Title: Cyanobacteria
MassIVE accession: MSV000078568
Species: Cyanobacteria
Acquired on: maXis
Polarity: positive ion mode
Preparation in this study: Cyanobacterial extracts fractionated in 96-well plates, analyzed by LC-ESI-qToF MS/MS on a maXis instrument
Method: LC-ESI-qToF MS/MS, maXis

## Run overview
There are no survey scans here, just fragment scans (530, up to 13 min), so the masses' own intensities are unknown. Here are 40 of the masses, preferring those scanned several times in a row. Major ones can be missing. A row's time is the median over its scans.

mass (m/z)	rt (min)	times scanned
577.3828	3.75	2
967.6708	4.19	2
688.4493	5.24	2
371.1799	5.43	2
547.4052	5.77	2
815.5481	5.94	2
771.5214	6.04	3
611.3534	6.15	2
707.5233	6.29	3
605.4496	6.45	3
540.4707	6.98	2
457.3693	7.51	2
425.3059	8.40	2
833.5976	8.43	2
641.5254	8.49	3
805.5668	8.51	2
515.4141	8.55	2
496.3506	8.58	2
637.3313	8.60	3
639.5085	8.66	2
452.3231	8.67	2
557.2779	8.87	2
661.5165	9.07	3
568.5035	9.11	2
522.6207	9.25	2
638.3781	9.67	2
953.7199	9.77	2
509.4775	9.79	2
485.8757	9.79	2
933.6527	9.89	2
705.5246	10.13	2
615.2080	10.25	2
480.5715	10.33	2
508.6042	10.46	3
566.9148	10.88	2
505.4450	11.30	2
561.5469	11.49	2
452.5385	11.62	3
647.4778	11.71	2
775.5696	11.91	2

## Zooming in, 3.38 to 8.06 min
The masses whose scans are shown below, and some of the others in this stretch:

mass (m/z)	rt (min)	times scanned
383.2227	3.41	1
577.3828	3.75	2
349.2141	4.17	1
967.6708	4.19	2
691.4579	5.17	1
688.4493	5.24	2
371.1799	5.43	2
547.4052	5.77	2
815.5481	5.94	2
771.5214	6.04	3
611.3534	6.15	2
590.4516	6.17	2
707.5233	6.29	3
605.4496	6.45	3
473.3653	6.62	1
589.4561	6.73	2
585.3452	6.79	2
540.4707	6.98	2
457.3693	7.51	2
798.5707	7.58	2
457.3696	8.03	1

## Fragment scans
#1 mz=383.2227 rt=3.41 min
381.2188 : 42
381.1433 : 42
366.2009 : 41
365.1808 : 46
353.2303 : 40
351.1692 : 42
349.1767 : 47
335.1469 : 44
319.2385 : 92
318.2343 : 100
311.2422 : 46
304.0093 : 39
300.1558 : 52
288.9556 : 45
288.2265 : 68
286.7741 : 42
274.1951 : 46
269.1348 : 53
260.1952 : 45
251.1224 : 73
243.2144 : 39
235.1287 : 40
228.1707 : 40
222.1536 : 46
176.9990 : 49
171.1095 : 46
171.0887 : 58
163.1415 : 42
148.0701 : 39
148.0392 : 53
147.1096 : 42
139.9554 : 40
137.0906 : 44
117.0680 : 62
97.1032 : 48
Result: Best ion formula, uncertain: C22H32NaO4+. A better scan would help confirm this.

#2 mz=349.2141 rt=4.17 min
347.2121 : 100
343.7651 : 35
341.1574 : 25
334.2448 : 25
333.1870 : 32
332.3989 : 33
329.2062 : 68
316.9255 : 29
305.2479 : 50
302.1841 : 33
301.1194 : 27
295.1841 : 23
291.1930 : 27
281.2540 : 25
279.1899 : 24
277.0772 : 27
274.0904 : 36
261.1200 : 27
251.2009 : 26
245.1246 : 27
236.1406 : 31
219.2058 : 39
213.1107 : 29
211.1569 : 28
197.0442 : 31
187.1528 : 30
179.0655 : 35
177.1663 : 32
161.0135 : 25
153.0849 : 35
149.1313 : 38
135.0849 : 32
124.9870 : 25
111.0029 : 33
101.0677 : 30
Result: Best ion formula, uncertain: C22H30NaO2+. Another ion of the same compound would help confirm this.

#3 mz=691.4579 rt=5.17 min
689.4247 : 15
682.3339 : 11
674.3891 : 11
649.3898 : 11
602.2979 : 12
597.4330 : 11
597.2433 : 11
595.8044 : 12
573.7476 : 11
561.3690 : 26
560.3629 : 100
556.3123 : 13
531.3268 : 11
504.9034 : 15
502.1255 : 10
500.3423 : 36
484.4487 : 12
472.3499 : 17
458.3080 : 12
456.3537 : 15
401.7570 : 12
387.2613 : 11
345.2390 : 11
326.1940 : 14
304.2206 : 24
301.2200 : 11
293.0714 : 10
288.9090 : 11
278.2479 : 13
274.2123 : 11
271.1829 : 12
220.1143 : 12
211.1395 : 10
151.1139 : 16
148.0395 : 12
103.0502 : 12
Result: Best ion formula, uncertain: C36H67O12+. A better scan would help confirm this.

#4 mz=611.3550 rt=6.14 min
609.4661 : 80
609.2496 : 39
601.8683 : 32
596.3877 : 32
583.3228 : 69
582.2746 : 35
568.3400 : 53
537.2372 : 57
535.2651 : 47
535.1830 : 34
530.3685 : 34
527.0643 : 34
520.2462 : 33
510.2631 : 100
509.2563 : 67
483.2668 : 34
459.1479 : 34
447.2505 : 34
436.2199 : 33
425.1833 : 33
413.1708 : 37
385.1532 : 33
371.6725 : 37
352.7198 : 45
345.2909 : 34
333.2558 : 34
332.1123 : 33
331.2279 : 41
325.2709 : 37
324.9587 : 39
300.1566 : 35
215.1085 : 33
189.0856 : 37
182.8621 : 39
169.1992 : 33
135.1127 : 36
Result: Best ion formula, uncertain: C31H56KO9+. Another ion of the same compound would help confirm this.

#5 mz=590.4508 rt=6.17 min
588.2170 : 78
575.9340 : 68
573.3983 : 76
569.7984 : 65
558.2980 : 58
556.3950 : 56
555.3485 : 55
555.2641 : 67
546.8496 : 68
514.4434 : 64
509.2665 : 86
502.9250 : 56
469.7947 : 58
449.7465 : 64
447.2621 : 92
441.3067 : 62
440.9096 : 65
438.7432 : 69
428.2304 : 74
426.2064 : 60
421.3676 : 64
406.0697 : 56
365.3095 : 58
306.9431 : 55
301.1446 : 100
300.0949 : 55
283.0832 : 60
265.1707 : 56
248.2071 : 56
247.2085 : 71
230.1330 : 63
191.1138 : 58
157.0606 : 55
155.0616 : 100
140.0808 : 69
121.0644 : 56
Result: Best ion formula, uncertain: C36H61O6+. What was isolated is the M+1 isotope of that ion.

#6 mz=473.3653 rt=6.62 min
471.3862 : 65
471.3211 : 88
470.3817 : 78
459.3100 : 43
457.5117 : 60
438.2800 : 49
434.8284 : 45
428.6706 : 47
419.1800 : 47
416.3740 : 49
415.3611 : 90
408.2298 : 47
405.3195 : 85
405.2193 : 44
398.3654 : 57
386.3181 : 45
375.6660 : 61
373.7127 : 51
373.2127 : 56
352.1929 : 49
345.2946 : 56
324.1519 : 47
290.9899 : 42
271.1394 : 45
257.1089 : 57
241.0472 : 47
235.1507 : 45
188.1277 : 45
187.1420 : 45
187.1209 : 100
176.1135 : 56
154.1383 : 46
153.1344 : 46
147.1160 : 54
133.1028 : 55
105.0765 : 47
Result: Best ion formula, uncertain: C30H49O4+.

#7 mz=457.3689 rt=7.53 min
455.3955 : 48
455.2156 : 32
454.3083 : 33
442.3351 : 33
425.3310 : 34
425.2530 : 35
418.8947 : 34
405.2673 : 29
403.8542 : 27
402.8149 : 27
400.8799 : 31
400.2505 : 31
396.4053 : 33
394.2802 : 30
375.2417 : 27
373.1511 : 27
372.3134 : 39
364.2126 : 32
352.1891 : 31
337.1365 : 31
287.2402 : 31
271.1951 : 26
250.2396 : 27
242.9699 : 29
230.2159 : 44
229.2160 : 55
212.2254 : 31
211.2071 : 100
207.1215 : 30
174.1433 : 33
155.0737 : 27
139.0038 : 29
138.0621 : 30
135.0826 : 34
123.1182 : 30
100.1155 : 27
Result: Best ion formula, uncertain: C30H49O3+.

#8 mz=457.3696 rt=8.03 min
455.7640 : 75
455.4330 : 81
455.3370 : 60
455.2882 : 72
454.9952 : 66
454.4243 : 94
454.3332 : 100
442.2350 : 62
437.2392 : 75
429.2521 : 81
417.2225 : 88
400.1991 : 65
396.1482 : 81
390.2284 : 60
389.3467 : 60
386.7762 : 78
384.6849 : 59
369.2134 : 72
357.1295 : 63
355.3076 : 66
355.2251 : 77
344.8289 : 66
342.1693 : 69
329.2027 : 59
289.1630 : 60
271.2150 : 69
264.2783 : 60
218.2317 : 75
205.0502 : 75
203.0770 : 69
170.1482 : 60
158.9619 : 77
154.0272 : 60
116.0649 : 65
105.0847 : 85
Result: Best ion formula, uncertain: C30H49O3+. A better scan would help confirm this.

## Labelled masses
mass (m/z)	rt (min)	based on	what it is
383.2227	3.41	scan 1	tentatively C22H32NaO4+
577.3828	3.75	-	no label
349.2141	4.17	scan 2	tentatively C22H30NaO2+
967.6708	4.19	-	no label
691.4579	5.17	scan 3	tentatively C36H67O12+
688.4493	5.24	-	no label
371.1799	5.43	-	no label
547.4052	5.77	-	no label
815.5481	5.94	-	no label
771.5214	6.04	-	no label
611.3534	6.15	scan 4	tentatively C31H56KO9+
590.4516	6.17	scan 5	perhaps an isotope peak of C36H61O6+
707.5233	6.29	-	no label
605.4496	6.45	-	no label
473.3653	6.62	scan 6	tentatively C30H49O4+
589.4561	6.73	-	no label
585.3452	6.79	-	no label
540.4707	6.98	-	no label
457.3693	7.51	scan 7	tentatively C30H49O3+
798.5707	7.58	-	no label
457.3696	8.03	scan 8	tentatively C30H49O3+